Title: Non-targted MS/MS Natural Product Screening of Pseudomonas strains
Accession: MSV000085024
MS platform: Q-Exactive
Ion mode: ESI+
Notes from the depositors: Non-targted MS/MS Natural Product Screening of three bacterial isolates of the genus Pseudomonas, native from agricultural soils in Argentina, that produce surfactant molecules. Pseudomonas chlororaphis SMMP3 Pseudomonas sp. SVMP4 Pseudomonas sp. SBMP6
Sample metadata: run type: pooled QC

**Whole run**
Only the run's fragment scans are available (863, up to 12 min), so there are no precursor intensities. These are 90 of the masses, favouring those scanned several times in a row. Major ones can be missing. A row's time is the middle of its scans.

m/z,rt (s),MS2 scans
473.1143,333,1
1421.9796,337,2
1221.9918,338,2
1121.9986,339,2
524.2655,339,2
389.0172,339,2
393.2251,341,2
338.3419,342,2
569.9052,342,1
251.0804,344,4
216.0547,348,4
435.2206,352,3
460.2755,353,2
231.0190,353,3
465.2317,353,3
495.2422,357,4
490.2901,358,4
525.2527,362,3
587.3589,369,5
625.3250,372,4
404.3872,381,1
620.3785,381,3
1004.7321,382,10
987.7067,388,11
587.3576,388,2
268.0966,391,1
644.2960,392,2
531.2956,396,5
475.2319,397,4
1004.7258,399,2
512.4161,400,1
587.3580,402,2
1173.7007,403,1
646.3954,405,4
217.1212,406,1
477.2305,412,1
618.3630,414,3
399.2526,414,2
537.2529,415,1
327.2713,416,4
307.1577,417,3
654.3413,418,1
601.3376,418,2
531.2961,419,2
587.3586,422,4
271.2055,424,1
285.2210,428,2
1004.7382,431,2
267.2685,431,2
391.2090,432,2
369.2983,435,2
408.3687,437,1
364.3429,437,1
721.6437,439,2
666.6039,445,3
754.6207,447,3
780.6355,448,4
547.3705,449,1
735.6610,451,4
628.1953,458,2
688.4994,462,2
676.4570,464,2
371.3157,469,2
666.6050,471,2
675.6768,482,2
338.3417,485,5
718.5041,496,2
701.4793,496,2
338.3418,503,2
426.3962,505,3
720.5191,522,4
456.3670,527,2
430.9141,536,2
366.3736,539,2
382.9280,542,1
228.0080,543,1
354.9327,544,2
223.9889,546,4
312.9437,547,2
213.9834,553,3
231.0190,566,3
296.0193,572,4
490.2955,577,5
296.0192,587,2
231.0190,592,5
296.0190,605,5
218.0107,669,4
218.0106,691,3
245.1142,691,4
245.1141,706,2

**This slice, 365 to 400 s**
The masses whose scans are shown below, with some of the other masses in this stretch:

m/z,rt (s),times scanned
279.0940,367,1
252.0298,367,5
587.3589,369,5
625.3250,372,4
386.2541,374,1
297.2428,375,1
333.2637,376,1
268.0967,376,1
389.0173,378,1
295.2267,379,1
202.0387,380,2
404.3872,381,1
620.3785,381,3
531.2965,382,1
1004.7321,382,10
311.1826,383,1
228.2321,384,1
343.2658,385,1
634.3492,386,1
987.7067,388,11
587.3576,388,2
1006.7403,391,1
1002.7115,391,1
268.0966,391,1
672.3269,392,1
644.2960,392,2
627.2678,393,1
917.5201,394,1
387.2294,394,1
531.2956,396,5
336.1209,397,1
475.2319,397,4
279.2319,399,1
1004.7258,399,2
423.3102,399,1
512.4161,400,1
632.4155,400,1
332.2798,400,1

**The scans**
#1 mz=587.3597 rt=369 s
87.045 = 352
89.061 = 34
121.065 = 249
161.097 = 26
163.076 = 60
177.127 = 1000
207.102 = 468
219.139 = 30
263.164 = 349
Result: C34H50O8, [M+H]+, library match (level 2). SMILES Cc1cc(CCC(=O)OCCOCCOCCOC(=O)CCc2cc(C)c(O)c(C(C)(C)C)c2)cc(C(C)(C)C)c1O.
Annotated peaks:
87.045 C4H7O2+
121.065 C8H9O+
163.076 C10H11O2+
177.127 C12H17O+ (piece *Cc1cc(C)c(O)c(C(C)(C)C)c1)
207.102 C12H15O3+
219.139 C14H19O2+ (piece *C(=O)CCc1cc(C)c(O)c(C(C)(C)C)c1)
263.164 C16H23O3+ (piece *CCOC(=O)CCc1cc(C)c(O)c(C(C)(C)C)c1)

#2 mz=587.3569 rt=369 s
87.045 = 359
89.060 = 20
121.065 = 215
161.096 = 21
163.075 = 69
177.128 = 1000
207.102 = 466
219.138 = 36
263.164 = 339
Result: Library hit: O=C(CCc1cc(C)c(O)c(C(C)(C)C)c1)OCCOCCOCCOC(=O)CCc1cc(C)c(O)c(C(C)(C)C)c1; C34H50O8; [M+H]+.
Annotated peaks:
87.045 C4H7O2+
121.065 C8H9O+
163.075 C10H11O2+
177.128 C12H17O+ (piece *Cc1cc(C)c(O)c(C(C)(C)C)c1)
207.102 C12H15O3+
219.138 C14H19O2+ (piece *C(=O)CCc1cc(C)c(O)c(C(C)(C)C)c1)
263.164 C16H23O3+ (piece *CCOC(=O)CCc1cc(C)c(O)c(C(C)(C)C)c1)

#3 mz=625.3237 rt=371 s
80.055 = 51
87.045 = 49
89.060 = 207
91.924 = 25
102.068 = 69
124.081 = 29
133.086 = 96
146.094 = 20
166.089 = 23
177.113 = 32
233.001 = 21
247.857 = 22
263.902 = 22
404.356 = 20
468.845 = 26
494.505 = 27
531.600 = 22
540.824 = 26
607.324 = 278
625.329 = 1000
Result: Fragments with one fitting formula: 89.060 C4H9O2+, 87.045 C4H7O2+.

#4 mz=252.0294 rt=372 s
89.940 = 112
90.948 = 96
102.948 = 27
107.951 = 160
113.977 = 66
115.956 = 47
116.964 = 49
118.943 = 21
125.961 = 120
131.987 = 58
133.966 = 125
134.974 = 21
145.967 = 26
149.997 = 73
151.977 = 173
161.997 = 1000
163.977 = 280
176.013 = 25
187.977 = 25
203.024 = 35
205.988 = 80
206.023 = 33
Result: Reads as inorganic or metal-containing ion. (p = 0.80)

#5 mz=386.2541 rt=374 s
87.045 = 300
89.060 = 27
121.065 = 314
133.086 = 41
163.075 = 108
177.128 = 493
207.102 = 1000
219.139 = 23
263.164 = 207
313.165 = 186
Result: [M+NH4]+ of C20H32O6, probably Cc1cc(CCC(=O)OCCOCCOCCO)cc(C(C)(C)C)c1O. (p = 0.80). Likely class: Benzene and substituted derivatives.
Annotated peaks:
87.045 C4H7O2+
121.065 C8H9O+
133.086 C6H13O3+ (piece *CCOCCOCCO)
163.075 C10H11O2+
177.128 C12H17O+ (piece *Cc1cc(C)c(O)c(C(C)(C)C)c1)
207.102 C12H15O3+
313.165 C16H25O6+ (piece *c1cc(CCC(=O)OCCOCCOCCO)cc(C)c1O)
Structure candidates for C20H32O6 [M+NH4]+, most likely first:
Cc1cc(CCC(=O)OCCOCCOCCO)cc(C(C)(C)C)c1O, p=0.80
none of these, p=0.20

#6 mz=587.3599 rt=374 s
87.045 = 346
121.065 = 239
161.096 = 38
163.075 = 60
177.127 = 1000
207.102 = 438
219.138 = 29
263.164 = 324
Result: [M+H]+ of C34H50O8; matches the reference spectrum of Cc1cc(CCC(=O)OCCOCCOCCOC(=O)CCc2cc(C)c(O)c(C(C)(C)C)c2)cc(C(C)(C)C)c1O.
Annotated peaks:
87.045 C4H7O2+
121.065 C8H9O+
163.075 C10H11O2+
177.127 C12H17O+ (piece *Cc1cc(C)c(O)c(C(C)(C)C)c1)
207.102 C12H15O3+
219.138 C14H19O2+ (piece *C(=O)CCc1cc(C)c(O)c(C(C)(C)C)c1)
263.164 C16H23O3+ (piece *CCOC(=O)CCc1cc(C)c(O)c(C(C)(C)C)c1)

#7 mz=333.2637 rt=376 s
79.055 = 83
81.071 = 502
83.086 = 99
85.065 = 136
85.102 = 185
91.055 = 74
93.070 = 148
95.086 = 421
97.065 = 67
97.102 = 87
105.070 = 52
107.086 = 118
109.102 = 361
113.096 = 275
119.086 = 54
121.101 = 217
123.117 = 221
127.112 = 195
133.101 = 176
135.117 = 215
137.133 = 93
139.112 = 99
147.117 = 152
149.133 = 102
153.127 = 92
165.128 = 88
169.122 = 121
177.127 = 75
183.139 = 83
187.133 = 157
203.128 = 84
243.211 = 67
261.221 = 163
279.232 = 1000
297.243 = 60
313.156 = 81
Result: Ion C18H37O5+, likely [M+H]+ of C18H36O5; structure open. (p = 1.00). Likely class: Fatty Acyls.
Annotated peaks:
79.055 C6H7+
81.071 C6H9+
83.086 C6H11+
85.065 C5H9O+
85.102 C6H13+
91.055 C7H7+
93.070 C7H9+
95.086 C7H11+
97.065 C6H9O+
97.102 C7H13+
105.070 C8H9+
107.086 C8H11+
109.102 C8H13+
113.096 C7H13O+
119.086 C9H11+
121.101 C9H13+
123.117 C9H15+
127.112 C8H15O+
133.101 C10H13+
135.117 C10H15+
137.133 C10H17+
139.112 C9H15O+
147.117 C11H15+
149.133 C11H17+
153.127 C10H17O+
165.128 C11H17O+
169.122 C10H17O2+
177.127 C12H17O+
183.139 C11H19O2+
187.133 C10H19O3+
203.128 C10H19O4+
243.211 C18H27+
261.221 C18H29O+
279.232 C18H31O2+
297.243 C18H33O3+
Structure candidates for C18H36O5 [M+H]+, most likely first:
9,11,12-trihydroxyoctadecanoic acid, CCCCCCC(O)C(O)CC(O)CCCCCCCC(=O)O, p=0.09
10,11,12-trihydroxyoctadecanoic acid, CCCCCCC(O)C(O)C(O)CCCCCCCCC(=O)O, p=0.06
9,10,12-trihydroxyoctadecanoic acid, CCCCCCC(O)CC(O)C(O)CCCCCCCC(=O)O, p=0.05
none of these, p=0.80

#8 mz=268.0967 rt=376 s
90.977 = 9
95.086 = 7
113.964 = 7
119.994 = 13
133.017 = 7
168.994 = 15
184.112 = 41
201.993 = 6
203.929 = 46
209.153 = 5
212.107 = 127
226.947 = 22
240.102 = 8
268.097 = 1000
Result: Best ion formula, uncertain: C16H14NO3+. This spectrum alone may not be enough to confirm it. (p = 0.65).
Annotated peaks:
184.112 C13H14N+
212.107 C14H14NO+
240.102 C15H14NO2+
268.097 precursor

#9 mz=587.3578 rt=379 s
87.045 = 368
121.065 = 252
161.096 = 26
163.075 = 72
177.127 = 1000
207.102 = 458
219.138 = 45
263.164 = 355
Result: C34H50O8, [M+H]+, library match (level 2). SMILES Cc1cc(CCC(=O)OCCOCCOCCOC(=O)CCc2cc(C)c(O)c(C(C)(C)C)c2)cc(C(C)(C)C)c1O.
Annotated peaks:
87.045 C4H7O2+
121.065 C8H9O+
163.075 C10H11O2+
177.127 C12H17O+ (piece *Cc1cc(C)c(O)c(C(C)(C)C)c1)
207.102 C12H15O3+
219.138 C14H19O2+ (piece *C(=O)CCc1cc(C)c(O)c(C(C)(C)C)c1)
263.164 C16H23O3+ (piece *CCOC(=O)CCc1cc(C)c(O)c(C(C)(C)C)c1)

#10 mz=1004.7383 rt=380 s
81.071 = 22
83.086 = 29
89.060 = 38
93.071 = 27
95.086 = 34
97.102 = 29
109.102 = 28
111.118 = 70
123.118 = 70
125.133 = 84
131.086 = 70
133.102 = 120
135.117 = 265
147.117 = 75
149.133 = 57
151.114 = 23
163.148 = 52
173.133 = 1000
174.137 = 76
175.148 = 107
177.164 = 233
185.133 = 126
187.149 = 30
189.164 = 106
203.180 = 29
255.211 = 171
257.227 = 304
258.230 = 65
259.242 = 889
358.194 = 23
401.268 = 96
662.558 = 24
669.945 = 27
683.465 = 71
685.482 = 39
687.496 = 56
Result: Best ion formula, uncertain: C65H98NO7+. (p = 0.54).
Annotated peaks:
111.118 C8H15+
123.118 C9H15+
125.133 C9H17+
131.086 C10H11+
133.102 C10H13+
135.117 C10H15+
147.117 C11H15+
149.133 C11H17+
163.148 C12H19+
173.133 C13H17+
175.148 C13H19+
177.164 C13H21+
185.133 C14H17+
189.164 C14H21+
255.211 C19H27+
257.227 C19H29+
259.242 C19H31+

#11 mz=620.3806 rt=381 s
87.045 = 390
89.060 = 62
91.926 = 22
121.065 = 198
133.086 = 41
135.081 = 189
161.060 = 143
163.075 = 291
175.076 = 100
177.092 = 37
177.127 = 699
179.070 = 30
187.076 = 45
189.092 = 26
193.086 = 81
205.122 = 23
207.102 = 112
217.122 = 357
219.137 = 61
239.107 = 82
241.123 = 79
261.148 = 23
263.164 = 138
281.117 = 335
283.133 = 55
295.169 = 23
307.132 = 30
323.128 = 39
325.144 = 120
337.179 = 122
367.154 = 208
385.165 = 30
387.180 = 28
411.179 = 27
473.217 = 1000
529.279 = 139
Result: Ion C34H54NO9+, likely [M+NH4]+ of C34H50O9; structure open. (p = 0.76).
Annotated peaks:
87.045 C4H7O2+
121.065 C8H9O+
135.081 C9H11O+
161.060 C10H9O2+
163.075 C10H11O2+
175.076 C11H11O2+
177.127 C12H17O+
187.076 C12H11O2+
193.086 C11H13O3+
207.102 C12H15O3+
217.122 C14H17O2+
239.107 C16H15O2+
241.123 C16H17O2+
263.164 C16H23O3+
281.117 C18H17O3+
283.133 C18H19O3+
325.144 C20H21O4+
337.179 C22H25O3+

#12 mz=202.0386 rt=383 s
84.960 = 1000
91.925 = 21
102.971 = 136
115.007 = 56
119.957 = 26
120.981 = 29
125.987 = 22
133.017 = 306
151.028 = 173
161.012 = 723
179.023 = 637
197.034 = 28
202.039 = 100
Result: Likely calcium adduct ion: CaC6H12NO4+. (p = 0.94)

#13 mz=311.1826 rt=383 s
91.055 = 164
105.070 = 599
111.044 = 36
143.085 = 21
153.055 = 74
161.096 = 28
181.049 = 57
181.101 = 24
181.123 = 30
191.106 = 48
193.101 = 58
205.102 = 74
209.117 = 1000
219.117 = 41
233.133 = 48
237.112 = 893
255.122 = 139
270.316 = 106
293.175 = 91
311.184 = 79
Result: Fragments with one fitting formula: 105.070 C8H9+, 91.055 C7H7+.

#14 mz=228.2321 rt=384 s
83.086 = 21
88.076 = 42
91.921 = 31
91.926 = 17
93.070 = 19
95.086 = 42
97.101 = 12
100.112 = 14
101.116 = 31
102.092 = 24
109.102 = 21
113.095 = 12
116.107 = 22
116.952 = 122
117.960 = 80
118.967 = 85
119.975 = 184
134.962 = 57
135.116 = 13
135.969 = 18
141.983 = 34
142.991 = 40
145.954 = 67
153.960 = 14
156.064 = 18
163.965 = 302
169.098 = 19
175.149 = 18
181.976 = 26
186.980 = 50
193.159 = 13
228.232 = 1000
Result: The ion is C14H30NO+.

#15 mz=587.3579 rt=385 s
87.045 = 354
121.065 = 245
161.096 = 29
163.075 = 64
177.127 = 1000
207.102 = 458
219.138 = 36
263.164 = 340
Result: Level 2: C34H50O8 | [M+H]+ | Cc1cc(CCC(=O)OCCOCCOCCOC(=O)CCc2cc(C)c(O)c(C(C)(C)C)c2)cc(C(C)(C)C)c1O.
Annotated peaks:
87.045 C4H7O2+
121.065 C8H9O+
163.075 C10H11O2+
177.127 C12H17O+ (piece *Cc1cc(C)c(O)c(C(C)(C)C)c1)
207.102 C12H15O3+
219.138 C14H19O2+ (piece *C(=O)CCc1cc(C)c(O)c(C(C)(C)C)c1)
263.164 C16H23O3+ (piece *CCOC(=O)CCc1cc(C)c(O)c(C(C)(C)C)c1)

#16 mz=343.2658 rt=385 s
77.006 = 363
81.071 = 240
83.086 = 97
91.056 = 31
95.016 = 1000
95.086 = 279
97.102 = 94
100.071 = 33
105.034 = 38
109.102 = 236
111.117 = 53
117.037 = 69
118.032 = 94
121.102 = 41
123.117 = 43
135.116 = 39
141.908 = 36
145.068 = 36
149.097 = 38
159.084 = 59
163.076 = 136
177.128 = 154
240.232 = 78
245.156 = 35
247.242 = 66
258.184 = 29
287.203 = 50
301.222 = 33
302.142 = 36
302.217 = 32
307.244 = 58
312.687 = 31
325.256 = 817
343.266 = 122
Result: Ion C20H39O2S+, likely [M+H]+ of C20H38O2S; structure open. (p = 0.74).
Annotated peaks:
77.006 C2H5OS+
81.071 C6H9+
83.086 C6H11+
95.016 C2H7O2S+
95.086 C7H11+
97.102 C7H13+
109.102 C8H13+
111.117 C8H15+
117.037 C5H9OS+
121.102 C9H13+
123.117 C9H15+
159.084 C8H15OS+
177.128 C12H17O+
247.242 C18H31+
325.256 C20H37OS+
343.266 precursor
Structure candidates for C20H38O2S [M+H]+, most likely first:
CCCCCC=CCC=CCCCCCCCCS(=O)CCO (in silico), p=0.18
none of these, p=0.82

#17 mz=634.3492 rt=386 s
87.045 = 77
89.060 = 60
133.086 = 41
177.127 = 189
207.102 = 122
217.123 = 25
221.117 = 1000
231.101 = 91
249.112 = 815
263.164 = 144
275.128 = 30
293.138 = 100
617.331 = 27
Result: Ranked ion formulas (unconfirmed): C36H48N3O7+, score 0.13. Fragments with one fitting formula: 89.060 C4H9O2+, 87.045 C4H7O2+.

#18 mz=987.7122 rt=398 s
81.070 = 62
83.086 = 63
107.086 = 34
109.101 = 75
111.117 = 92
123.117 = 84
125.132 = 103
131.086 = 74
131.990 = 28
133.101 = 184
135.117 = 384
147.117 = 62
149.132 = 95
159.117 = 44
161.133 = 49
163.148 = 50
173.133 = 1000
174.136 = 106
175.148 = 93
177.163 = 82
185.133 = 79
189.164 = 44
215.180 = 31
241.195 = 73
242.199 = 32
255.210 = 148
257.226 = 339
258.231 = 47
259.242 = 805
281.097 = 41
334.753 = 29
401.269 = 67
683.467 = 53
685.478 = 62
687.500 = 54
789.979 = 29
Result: Fragments with one fitting formula: 173.133 C13H17+, 163.148 C12H19+, 149.132 C11H17+, 147.117 C11H15+, 135.117 C10H15+, 133.101 C10H13+, 131.086 C10H11+, 125.132 C9H17+, 123.117 C9H15+, 111.117 C8H15+, 109.101 C8H13+, 83.086 C6H11+, 81.070 C6H9+.

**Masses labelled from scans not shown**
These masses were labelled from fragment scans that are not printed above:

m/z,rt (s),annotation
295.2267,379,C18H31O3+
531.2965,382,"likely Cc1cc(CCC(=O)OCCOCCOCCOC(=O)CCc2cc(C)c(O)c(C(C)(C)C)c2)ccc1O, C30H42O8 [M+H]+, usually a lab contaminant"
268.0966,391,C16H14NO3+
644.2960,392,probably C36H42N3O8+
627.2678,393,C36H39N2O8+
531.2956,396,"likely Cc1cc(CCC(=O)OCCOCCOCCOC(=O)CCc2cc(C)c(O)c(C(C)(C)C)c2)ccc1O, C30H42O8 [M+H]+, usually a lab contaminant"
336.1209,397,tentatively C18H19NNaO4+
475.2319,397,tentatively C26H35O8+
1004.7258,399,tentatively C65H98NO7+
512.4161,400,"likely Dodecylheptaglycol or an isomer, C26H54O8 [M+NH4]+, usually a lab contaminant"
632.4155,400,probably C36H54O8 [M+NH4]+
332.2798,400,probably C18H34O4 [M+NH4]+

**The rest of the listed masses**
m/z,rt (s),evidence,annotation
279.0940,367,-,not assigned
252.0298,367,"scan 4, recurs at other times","probably an inorganic or metal-containing ion (perhaps background, or a peak's tail)"
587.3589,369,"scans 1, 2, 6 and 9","putatively Cc1cc(CCC(=O)OCCOCCOCCOC(=O)CCc2cc(C)c(O)c(C(C)(C)C)c2)cc(C(C)(C)C)c1O, C34H50O8 [M+H]+, usually a lab contaminant"
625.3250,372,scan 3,not assigned
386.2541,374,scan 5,"likely Cc1cc(CCC(=O)OCCOCCOCCO)cc(C(C)(C)C)c1O, C20H32O6 [M+NH4]+, usually a lab contaminant"
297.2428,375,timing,probably [M+H-2H2O]+ of the molecule that gives 333.2637 (C18H36O5)
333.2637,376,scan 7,probably C18H36O5 [M+H]+
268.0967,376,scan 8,tentatively C16H14NO3+
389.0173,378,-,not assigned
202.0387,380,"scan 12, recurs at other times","probably a calcium adduct ion (perhaps background, or a peak's tail)"
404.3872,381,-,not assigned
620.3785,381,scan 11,probably C34H50O9 [M+NH4]+
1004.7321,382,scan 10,tentatively C65H98NO7+
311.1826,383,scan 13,not assigned
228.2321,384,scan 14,probably C14H30NO+
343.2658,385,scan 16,probably C20H38O2S [M+H]+
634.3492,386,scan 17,not assigned
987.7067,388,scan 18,not assigned
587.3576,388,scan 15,"putatively Cc1cc(CCC(=O)OCCOCCOCCOC(=O)CCc2cc(C)c(O)c(C(C)(C)C)c2)cc(C(C)(C)C)c1O, C34H50O8 [M+H]+, usually a lab contaminant"
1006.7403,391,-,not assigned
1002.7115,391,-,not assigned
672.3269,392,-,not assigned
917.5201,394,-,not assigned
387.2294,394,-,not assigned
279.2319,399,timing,probably [M+H-2H2O]+ of the molecule that gives 332.2798 (C18H34O4)
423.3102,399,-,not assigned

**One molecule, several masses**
- At 376 s, 2 masses probably come from one molecule, C18H36O5: 333.2637 [M+H]+ and 297.2428 [M+H-2H2O]+.
- At 400 s, 2 masses probably come from one molecule, C18H34O4: 332.2798 [M+NH4]+ and 279.2319 [M+H-2H2O]+.